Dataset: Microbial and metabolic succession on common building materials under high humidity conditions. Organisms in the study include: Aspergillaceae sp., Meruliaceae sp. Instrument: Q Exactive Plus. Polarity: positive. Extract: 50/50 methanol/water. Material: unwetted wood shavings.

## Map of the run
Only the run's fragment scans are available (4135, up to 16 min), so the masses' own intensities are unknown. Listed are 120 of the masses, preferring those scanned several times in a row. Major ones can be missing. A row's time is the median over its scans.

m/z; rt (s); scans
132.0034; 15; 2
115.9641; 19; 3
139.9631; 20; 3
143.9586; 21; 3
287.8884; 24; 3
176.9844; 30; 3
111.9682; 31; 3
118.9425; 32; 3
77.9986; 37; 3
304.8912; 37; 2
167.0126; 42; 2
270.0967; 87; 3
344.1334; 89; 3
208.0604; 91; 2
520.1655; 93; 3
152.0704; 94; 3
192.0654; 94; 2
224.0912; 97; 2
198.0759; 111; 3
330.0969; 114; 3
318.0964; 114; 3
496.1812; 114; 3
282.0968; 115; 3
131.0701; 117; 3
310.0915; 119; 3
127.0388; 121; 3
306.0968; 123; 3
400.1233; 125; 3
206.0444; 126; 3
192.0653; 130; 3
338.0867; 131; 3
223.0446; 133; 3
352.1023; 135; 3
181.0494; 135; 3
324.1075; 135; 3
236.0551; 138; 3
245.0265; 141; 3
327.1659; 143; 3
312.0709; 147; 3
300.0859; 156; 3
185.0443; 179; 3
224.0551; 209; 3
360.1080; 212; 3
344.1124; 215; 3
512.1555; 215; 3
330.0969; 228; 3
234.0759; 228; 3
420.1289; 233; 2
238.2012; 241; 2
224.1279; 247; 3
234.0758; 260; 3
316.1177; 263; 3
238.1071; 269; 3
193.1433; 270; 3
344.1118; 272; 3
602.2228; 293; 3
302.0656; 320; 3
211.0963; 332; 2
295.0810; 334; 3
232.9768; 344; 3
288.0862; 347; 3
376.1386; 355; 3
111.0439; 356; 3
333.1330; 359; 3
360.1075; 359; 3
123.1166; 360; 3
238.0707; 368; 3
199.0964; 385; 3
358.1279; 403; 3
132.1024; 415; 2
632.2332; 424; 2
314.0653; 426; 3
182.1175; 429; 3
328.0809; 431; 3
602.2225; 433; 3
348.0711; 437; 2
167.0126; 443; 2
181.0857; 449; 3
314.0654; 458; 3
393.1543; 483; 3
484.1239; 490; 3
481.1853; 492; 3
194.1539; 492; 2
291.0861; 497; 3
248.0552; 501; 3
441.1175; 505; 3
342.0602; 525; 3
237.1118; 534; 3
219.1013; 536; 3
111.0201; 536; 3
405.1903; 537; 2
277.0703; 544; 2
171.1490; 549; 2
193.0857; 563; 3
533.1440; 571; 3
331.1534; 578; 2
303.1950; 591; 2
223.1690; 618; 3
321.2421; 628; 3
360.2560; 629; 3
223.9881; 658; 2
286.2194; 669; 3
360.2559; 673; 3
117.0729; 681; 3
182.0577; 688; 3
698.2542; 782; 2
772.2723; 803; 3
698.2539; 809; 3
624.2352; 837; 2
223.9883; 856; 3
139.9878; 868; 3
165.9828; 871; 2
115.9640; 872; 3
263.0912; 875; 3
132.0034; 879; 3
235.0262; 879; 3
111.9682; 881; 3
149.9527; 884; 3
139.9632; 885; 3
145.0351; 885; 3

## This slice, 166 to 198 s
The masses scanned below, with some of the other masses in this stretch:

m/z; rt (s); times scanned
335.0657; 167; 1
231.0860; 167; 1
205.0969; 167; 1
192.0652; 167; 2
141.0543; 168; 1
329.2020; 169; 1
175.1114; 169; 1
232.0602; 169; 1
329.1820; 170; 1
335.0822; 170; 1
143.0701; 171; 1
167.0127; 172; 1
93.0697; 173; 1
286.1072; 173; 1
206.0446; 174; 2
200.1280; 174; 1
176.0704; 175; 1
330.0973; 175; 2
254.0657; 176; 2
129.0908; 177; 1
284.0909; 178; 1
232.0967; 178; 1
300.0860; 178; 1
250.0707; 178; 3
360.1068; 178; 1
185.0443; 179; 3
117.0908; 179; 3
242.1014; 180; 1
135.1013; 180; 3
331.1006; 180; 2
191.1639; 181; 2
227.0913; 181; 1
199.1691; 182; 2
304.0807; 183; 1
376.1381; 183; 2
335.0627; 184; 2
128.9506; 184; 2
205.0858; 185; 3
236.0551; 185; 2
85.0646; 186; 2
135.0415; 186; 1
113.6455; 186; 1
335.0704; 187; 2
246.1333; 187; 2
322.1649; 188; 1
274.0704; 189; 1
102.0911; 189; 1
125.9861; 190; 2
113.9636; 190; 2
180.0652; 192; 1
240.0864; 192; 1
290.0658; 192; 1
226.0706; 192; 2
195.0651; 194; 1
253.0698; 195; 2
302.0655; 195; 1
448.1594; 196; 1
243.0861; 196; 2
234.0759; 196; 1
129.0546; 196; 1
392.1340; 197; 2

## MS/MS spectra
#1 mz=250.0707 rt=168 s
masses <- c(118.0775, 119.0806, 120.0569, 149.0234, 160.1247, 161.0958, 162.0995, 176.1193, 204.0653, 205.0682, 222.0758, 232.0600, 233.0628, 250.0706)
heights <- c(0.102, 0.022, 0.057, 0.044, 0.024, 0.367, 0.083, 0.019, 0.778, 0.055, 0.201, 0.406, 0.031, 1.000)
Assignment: C12H12NO5+; most likely C12H11NO5 as [M+H]+. No structure assigned. (p = 0.87).
Peak formulas, by exact mass:
- 118.0775: C9H10+•
- 149.0234: C8H5O3+
- 204.0653: C11H10NO3+ loss of CH2O2
- 222.0758: C11H12NO4+ loss of CO
- 232.0600: C12H10NO4+ loss of H2O
- 250.0706: precursor

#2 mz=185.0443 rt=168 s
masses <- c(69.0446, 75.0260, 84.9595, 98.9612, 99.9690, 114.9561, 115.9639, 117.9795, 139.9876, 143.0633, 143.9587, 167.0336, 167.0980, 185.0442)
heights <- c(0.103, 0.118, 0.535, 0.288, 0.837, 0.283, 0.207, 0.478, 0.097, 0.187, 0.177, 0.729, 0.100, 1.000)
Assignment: C8H9O5+; most likely C8H8O5 as [M+H]+. No structure assigned. Much of the strong signal is not assigned to this ion.

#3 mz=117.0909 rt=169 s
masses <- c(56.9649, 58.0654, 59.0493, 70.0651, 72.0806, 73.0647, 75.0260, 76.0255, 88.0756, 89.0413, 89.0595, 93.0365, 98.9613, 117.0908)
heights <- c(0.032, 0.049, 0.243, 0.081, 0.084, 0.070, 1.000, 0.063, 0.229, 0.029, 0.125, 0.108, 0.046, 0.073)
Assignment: The ion is C6H13O2+. This ion alone may not settle the call. Much of the strong signal is not assigned to this ion.

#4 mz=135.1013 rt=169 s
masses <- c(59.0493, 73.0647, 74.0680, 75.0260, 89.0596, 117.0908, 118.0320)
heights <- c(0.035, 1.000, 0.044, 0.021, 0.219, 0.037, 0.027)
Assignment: The ion is C6H15O3+. (p = 1.00). Class: Organooxygen compounds.
Peak formulas, by exact mass:
- 73.0647: C4H9O+ loss of C2H6O2
- 89.0596: C4H9O2+ loss of C2H6O

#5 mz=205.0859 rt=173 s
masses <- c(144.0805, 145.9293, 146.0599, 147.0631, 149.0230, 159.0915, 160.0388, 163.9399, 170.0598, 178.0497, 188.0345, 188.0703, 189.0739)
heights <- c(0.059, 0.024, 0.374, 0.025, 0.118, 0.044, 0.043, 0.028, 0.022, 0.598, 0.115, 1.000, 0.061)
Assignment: The ion is C12H13O3+. A better scan would help confirm this. Much of the strong signal is not assigned to this ion.

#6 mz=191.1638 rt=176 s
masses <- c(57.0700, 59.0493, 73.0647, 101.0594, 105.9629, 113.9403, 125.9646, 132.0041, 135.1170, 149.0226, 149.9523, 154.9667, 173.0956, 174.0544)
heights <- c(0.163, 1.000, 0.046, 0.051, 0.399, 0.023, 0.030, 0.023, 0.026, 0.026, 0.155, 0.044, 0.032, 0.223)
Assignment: C10H23O3+; most likely C10H22O3 as [M+H]+. No structure assigned. (p = 0.80).
Structure candidates for C10H22O3 [M+H]+, most likely first:
- 0.18 1-(1-butoxypropan-2-yloxy)propan-2-ol, CCCCOCC(C)OCC(C)O
- 0.05 2-(2-butoxypropoxy)propan-1-ol, CCCCOC(C)COC(C)CO
- 0.77 not listed
Peak formulas, by exact mass:
- 57.0700: C4H9+
- 59.0493: C3H7O+
- 73.0647: C4H9O+
- 101.0594: C5H9O2+

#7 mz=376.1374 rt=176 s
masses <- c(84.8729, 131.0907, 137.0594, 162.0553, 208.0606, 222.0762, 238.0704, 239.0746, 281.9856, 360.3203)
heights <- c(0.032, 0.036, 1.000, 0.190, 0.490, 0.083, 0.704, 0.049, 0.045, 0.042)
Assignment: C19H22NO7+; most likely C19H21NO7 as [M+H]+. No structure assigned. (p = 0.87).
Peak formulas, by exact mass:
- 137.0594: C8H9O2+
- 162.0553: C9H8NO2+
- 208.0606: C10H10NO4+
- 222.0762: C11H12NO4+
- 238.0704: C11H12NO5+

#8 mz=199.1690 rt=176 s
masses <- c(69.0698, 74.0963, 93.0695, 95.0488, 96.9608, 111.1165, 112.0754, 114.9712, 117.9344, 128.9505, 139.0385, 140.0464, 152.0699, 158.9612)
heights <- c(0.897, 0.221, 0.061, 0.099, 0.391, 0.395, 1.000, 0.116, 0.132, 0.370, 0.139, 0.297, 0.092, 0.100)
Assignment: C12H23O2+; most likely C12H22O2 as [M+H]+. No structure assigned. Much of the strong signal is not assigned to this ion.

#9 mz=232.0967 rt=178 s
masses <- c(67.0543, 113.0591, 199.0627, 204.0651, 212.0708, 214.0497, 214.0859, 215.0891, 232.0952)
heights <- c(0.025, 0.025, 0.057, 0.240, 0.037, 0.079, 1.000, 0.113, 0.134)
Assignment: C13H14NO3+; most likely C13H13NO3 as [M+H]+. No structure assigned. (p = 0.72).
Peak formulas, by exact mass:
- 204.0651: C11H10NO3+ loss of C2H4
- 214.0859: C13H12NO2+ loss of H2O
- 232.0952: precursor

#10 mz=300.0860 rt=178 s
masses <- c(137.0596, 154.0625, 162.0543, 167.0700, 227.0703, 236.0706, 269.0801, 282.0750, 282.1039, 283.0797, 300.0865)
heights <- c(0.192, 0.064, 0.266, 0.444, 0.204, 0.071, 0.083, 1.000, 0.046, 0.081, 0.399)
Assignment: C16H14NO5+; most likely C16H13NO5 as [M+H]+. No structure assigned. (p = 0.70).
Peak formulas, by exact mass:
- 137.0596: C8H9O2+
- 162.0543: C9H8NO2+
- 227.0703: C14H11O3+ loss of C2H3NO2
- 236.0706: C15H10NO2+ loss of CH2O2 + H2O
- 282.0750: C16H12NO4+ loss of H2O
- 300.0865: precursor

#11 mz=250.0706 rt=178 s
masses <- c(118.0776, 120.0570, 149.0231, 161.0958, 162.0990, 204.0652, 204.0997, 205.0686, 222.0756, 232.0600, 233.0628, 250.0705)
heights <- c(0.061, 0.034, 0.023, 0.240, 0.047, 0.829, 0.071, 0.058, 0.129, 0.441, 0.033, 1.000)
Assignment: C12H12NO5+; most likely C12H11NO5 as [M+H]+. No structure assigned. (p = 0.87).
Peak formulas, by exact mass:
- 204.0652: C11H10NO3+ loss of CH2O2
- 222.0756: C11H12NO4+ loss of CO
- 232.0600: C12H10NO4+ loss of H2O
- 250.0705: precursor

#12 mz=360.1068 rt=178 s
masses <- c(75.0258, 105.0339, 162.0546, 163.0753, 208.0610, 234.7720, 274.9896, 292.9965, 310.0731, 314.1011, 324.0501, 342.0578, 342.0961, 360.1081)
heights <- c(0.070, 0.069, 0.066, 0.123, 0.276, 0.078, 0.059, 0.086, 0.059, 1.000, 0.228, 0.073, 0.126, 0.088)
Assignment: Tentative composition C18H18NO7+. (p = 0.64).
Peak formulas, by exact mass:
- 105.0339: C7H5O+
- 162.0546: C9H8NO2+
- 163.0753: C10H11O2+
- 208.0610: C10H10NO4+
- 314.1011: C17H16NO5+ loss of CH2O2
- 342.0961: C18H16NO6+ loss of H2O
- 360.1081: precursor

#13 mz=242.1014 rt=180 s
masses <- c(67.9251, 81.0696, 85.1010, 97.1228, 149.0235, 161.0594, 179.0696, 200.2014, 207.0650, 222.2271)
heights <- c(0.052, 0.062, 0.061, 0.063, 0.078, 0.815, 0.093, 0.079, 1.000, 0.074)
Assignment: C11H16NO5+; most likely C11H12O5 as [M+NH4]+. No structure assigned. (p = 0.95).
Structure candidates for C11H12O5 [M+NH4]+, most likely first:
- 0.07 5-(3,4-dihydroxyphenyl)-4-oxopentanoic acid, O=C(O)CCC(=O)Cc1ccc(O)c(O)c1
- 0.04 O=C1CCC(Cc2cc(O)c(O)c(O)c2)O1
- 0.89 not listed
Peak formulas, by exact mass:
- 81.0696: C6H9+
- 85.1010: C6H13+
- 149.0235: C8H5O3+
- 161.0594: C10H9O2+
- 179.0696: C10H11O3+ loss of CH5NO2
- 207.0650: C11H11O4+ loss of H2O + NH3

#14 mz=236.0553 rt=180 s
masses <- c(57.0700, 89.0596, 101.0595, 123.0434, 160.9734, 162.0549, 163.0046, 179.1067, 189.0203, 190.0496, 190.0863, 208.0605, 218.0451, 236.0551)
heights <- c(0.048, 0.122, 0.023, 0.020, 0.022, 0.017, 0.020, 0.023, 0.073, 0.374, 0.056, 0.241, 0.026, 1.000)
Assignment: C11H10NO5+; most likely C11H9NO5 as [M+H]+. No structure assigned. (p = 0.98).
Peak formulas, by exact mass:
- 123.0434: C7H7O2+
- 162.0549: C9H8NO2+ loss of C2H2O3
- 190.0496: C10H8NO3+ loss of CH2O2
- 208.0605: C10H10NO4+ loss of CO
- 218.0451: C11H8NO4+ loss of H2O
- 236.0551: precursor

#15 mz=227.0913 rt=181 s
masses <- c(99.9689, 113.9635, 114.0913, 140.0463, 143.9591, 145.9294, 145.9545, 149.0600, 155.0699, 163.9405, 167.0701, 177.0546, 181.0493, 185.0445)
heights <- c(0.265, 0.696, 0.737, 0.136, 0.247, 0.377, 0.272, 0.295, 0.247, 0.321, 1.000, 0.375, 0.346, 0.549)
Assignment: C11H15O5+; most likely C11H14O5 as [M+H]+. No structure assigned. (p = 0.95).
Peak formulas, by exact mass:
- 140.0463: C7H8O3+•
- 149.0600: C9H9O2+ loss of C2H6O3
- 155.0699: C8H11O3+ loss of C3H4O2
- 167.0701: C9H11O3+ loss of C2H4O2
- 177.0546: C10H9O3+
- 181.0493: C9H9O4+ loss of C2H6O
- 185.0445: C8H9O5+ loss of C3H6

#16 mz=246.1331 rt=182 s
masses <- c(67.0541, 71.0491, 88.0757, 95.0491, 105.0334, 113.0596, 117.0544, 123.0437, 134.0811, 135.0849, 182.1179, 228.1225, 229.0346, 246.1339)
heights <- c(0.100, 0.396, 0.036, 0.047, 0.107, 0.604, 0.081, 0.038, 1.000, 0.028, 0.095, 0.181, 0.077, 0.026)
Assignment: C11H20NO5+; most likely C11H19NO5 as [M+H]+. No structure assigned. (p = 0.96).
Structure candidates for C11H19NO5 [M+H]+, most likely first:
- 0.16 CC(=CC(=O)NCCCC(O)C(=O)O)CCO (in silico)
- 0.84 not listed
Peak formulas, by exact mass:
- 67.0541: C5H7+
- 71.0491: C4H7O+
- 95.0491: C6H7O+
- 105.0334: C7H5O+
- 113.0596: C6H9O2+
- 117.0544: C5H9O3+
- 134.0811: C5H12NO3+
- 182.1179: C10H16NO2+ loss of CH2O2 + H2O
- 228.1225: C11H18NO4+ loss of H2O
- 246.1339: precursor

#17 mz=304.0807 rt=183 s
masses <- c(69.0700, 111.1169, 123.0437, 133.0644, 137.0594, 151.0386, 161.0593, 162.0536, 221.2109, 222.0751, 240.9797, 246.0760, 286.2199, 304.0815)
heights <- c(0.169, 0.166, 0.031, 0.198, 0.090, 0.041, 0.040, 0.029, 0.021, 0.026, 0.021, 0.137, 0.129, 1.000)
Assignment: By mass alone: 69.0700 C5H9+.

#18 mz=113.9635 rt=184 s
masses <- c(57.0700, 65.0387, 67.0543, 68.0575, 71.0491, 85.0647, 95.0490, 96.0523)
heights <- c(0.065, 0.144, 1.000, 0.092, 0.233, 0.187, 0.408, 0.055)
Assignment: Unassigned.

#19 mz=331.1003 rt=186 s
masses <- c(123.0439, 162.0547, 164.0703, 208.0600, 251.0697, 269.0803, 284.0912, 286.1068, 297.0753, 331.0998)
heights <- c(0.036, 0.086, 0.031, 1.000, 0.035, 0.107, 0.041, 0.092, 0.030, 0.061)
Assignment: C17H16NO6+; most likely C17H15NO6 as [M+H]+. No structure assigned. What was isolated is the M+1 isotope of that ion. (p = 0.87)

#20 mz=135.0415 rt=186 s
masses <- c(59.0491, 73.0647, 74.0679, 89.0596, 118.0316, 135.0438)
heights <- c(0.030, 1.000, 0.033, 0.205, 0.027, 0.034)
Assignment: The ion is C6H8NaO2+. This ion alone may not settle the call. Much of the strong signal is not assigned to this ion.

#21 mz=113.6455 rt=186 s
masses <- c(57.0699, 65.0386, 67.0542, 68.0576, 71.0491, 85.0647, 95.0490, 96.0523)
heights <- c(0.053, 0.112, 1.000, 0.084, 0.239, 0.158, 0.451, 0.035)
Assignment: Not annotated.

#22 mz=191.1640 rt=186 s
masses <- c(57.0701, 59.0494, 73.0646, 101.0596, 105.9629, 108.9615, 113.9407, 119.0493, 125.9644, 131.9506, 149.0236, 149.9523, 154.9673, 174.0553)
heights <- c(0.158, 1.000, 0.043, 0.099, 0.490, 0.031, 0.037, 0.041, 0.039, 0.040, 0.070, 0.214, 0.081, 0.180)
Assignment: C10H23O3+; most likely C10H22O3 as [M+H]+. No structure assigned. (p = 0.81). Class: Organooxygen compounds.
Structure candidates for C10H22O3 [M+H]+, most likely first:
- 0.18 1-(1-butoxypropan-2-yloxy)propan-2-ol, CCCCOCC(C)OCC(C)O
- 0.05 2-(2-butoxypropoxy)propan-1-ol, CCCCOC(C)COC(C)CO
- 0.77 not listed
Peak formulas, by exact mass:
- 57.0701: C4H9+
- 59.0494: C3H7O+
- 73.0646: C4H9O+
- 101.0596: C5H9O2+

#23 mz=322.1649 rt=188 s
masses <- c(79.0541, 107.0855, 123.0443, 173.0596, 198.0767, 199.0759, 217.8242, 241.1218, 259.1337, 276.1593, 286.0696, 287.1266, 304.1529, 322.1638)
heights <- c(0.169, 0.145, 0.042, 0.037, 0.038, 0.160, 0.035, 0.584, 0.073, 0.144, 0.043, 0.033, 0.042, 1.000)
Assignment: The ion is C17H24NO5+. (p = 0.92).
Peak formulas, by exact mass:
- 79.0541: C6H7+
- 107.0855: C8H11+
- 123.0443: C7H7O2+
- 173.0596: C11H9O2+
- 198.0767: C9H12NO4+
- 241.1218: C16H17O2+
- 259.1337: C16H19O3+ loss of CH5NO2
- 276.1593: C16H22NO3+ loss of CH2O2
- 287.1266: C17H19O4+ loss of H2O + NH3
- 304.1529: C17H22NO4+ loss of H2O
- 322.1638: precursor

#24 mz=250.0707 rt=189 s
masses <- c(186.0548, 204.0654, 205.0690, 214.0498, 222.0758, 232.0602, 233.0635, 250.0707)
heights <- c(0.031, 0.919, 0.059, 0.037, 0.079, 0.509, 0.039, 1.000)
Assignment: C12H12NO5+; most likely C12H11NO5 as [M+H]+. No structure assigned. (p = 0.85).
Peak formulas, by exact mass:
- 204.0654: C11H10NO3+ loss of CH2O2
- 222.0758: C11H12NO4+ loss of CO
- 232.0602: C12H10NO4+ loss of H2O
- 250.0707: precursor

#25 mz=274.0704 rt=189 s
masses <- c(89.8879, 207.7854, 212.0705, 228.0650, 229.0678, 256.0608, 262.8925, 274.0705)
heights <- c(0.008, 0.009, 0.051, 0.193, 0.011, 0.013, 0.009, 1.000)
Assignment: The ion is C14H12NO5+. (p = 0.93).
Peak formulas, by exact mass:
- 212.0705: C13H10NO2+ loss of CH2O3
- 228.0650: C13H10NO3+ loss of CH2O2
- 256.0608: C14H10NO4+ loss of H2O
- 274.0705: precursor

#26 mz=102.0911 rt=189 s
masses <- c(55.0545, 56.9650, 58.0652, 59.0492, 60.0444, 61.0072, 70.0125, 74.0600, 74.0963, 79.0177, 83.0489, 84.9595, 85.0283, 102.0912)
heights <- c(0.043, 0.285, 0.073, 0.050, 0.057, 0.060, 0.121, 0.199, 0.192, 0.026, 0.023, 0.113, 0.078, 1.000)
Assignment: The ion is C5H12NO+.

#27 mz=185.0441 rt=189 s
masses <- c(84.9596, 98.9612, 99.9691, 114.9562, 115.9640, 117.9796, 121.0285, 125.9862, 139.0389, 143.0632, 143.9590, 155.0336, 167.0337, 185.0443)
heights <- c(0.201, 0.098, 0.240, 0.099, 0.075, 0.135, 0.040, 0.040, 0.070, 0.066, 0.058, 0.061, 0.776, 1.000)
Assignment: C8H9O5+; most likely C8H8O5 as [M+H]+. No structure assigned. (p = 0.93).
Peak formulas, by exact mass:
- 121.0285: C7H5O2+ loss of CH2O2 + H2O
- 139.0389: C7H7O3+ loss of CH2O2
- 155.0336: C7H7O4+ loss of CH2O
- 167.0337: C8H7O4+ loss of H2O
- 185.0443: precursor

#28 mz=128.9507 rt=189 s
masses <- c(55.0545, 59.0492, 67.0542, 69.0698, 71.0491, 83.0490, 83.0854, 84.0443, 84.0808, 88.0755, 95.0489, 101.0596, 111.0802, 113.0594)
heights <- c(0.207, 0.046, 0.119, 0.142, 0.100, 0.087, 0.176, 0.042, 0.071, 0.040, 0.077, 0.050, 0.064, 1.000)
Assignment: Tentative composition C2H3Cl2O2+. Much of the strong signal is not assigned to this ion.

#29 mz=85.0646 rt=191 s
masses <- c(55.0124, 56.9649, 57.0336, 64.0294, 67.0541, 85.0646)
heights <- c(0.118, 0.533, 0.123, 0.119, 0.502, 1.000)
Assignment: C5H9O+; most likely C5H8O as [M+H]+. No structure assigned.

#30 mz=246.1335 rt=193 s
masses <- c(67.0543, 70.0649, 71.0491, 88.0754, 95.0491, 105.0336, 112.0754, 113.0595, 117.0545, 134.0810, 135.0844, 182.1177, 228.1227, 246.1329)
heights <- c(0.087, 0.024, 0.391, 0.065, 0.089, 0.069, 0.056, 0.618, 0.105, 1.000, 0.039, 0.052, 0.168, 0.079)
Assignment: C11H20NO5+; most likely C11H19NO5 as [M+H]+. No structure assigned. (p = 0.97).
Structure candidates for C11H19NO5 [M+H]+, most likely first:
- 0.16 CC(=CC(=O)NCCCC(O)C(=O)O)CCO (in silico)
- 0.84 not listed
Peak formulas, by exact mass:
- 67.0543: C5H7+
- 71.0491: C4H7O+
- 88.0754: C4H10NO+
- 95.0491: C6H7O+
- 105.0336: C7H5O+
- 112.0754: C6H10NO+
- 113.0595: C6H9O2+
- 117.0545: C5H9O3+
- 134.0810: C5H12NO3+
- 182.1177: C10H16NO2+ loss of CH2O2 + H2O
- 228.1227: C11H18NO4+ loss of H2O
- 246.1329: precursor

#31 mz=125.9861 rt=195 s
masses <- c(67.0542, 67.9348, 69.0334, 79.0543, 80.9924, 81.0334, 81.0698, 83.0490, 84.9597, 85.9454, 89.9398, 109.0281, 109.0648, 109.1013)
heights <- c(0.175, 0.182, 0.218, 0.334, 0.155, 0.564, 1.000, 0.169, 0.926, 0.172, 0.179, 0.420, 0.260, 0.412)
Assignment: No annotation.

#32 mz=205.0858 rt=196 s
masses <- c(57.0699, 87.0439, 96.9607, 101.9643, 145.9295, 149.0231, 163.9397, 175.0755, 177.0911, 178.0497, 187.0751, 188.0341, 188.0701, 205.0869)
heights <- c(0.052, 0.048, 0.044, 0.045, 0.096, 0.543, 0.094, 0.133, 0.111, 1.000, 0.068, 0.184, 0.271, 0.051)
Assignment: The ion is C12H13O3+.

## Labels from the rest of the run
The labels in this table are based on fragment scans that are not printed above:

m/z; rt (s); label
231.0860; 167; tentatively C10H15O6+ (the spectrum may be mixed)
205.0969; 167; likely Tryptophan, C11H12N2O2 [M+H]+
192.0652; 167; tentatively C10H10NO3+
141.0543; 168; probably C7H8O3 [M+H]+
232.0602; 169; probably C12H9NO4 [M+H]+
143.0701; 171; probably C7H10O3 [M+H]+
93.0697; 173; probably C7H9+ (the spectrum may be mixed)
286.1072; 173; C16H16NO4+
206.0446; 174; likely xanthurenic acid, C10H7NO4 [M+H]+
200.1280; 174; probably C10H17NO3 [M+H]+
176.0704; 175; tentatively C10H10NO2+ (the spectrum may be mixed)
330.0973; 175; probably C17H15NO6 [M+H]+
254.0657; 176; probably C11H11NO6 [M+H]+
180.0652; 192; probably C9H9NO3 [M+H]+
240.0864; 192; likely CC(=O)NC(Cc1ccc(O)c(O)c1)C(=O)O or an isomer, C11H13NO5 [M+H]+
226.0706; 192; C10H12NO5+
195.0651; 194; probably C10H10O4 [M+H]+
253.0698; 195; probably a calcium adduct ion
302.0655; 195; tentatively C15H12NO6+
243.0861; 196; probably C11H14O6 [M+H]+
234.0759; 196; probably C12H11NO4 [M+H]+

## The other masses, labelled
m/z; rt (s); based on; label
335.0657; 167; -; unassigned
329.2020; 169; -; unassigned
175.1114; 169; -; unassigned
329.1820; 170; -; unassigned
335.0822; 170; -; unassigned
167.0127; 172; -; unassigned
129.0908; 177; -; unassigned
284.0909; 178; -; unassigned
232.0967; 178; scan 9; probably C13H13NO3 [M+H]+
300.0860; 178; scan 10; probably C16H13NO5 [M+H]+
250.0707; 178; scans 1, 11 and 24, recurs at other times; probably C12H11NO5 [M+H]+ (perhaps background, or a peak's tail)
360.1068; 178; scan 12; tentatively C18H18NO7+
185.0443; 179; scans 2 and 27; probably C8H8O5 [M+H]+ (the spectrum may be mixed)
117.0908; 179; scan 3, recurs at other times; probably C6H13O2+ (the spectrum may be mixed) (perhaps background, or a peak's tail)
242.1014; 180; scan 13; probably C11H12O5 [M+NH4]+
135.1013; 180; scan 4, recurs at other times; C6H15O3+ (perhaps background, or a peak's tail)
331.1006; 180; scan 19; perhaps an isotope peak of C17H16NO6+
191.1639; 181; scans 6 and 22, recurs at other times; probably C10H22O3 [M+H]+ (perhaps background, or a peak's tail)
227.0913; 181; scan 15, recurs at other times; probably C11H14O5 [M+H]+ (perhaps background, or a peak's tail)
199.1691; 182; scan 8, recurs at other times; probably C12H22O2 [M+H]+ (the spectrum may be mixed) (perhaps background, or a peak's tail)
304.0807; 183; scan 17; unassigned
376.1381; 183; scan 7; probably C19H21NO7 [M+H]+
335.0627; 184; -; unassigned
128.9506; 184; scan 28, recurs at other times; tentatively C2H3Cl2O2+ (the spectrum may be mixed) (perhaps background, or a peak's tail)
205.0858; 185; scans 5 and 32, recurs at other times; probably C12H13O3+ (the spectrum may be mixed) (perhaps background, or a peak's tail)
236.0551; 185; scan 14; probably C11H9NO5 [M+H]+
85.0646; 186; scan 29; probably C5H8O [M+H]+
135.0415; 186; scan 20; probably C6H8NaO2+ (the spectrum may be mixed)
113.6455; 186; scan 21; unassigned
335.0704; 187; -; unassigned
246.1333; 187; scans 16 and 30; probably C11H19NO5 [M+H]+
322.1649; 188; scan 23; C17H24NO5+
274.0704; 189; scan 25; C14H12NO5+
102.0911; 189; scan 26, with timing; probably [M+NH4]+ of the molecule that gives 85.0646 (C5H8O)
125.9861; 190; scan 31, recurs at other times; unassigned (perhaps background, or a peak's tail)
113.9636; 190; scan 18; unassigned
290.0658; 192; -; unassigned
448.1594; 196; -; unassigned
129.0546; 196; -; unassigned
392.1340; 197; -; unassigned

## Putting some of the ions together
- At 186 s, 2 masses probably come from one molecule, C5H8O: 85.0646 [M+H]+ and 102.0911 [M+NH4]+.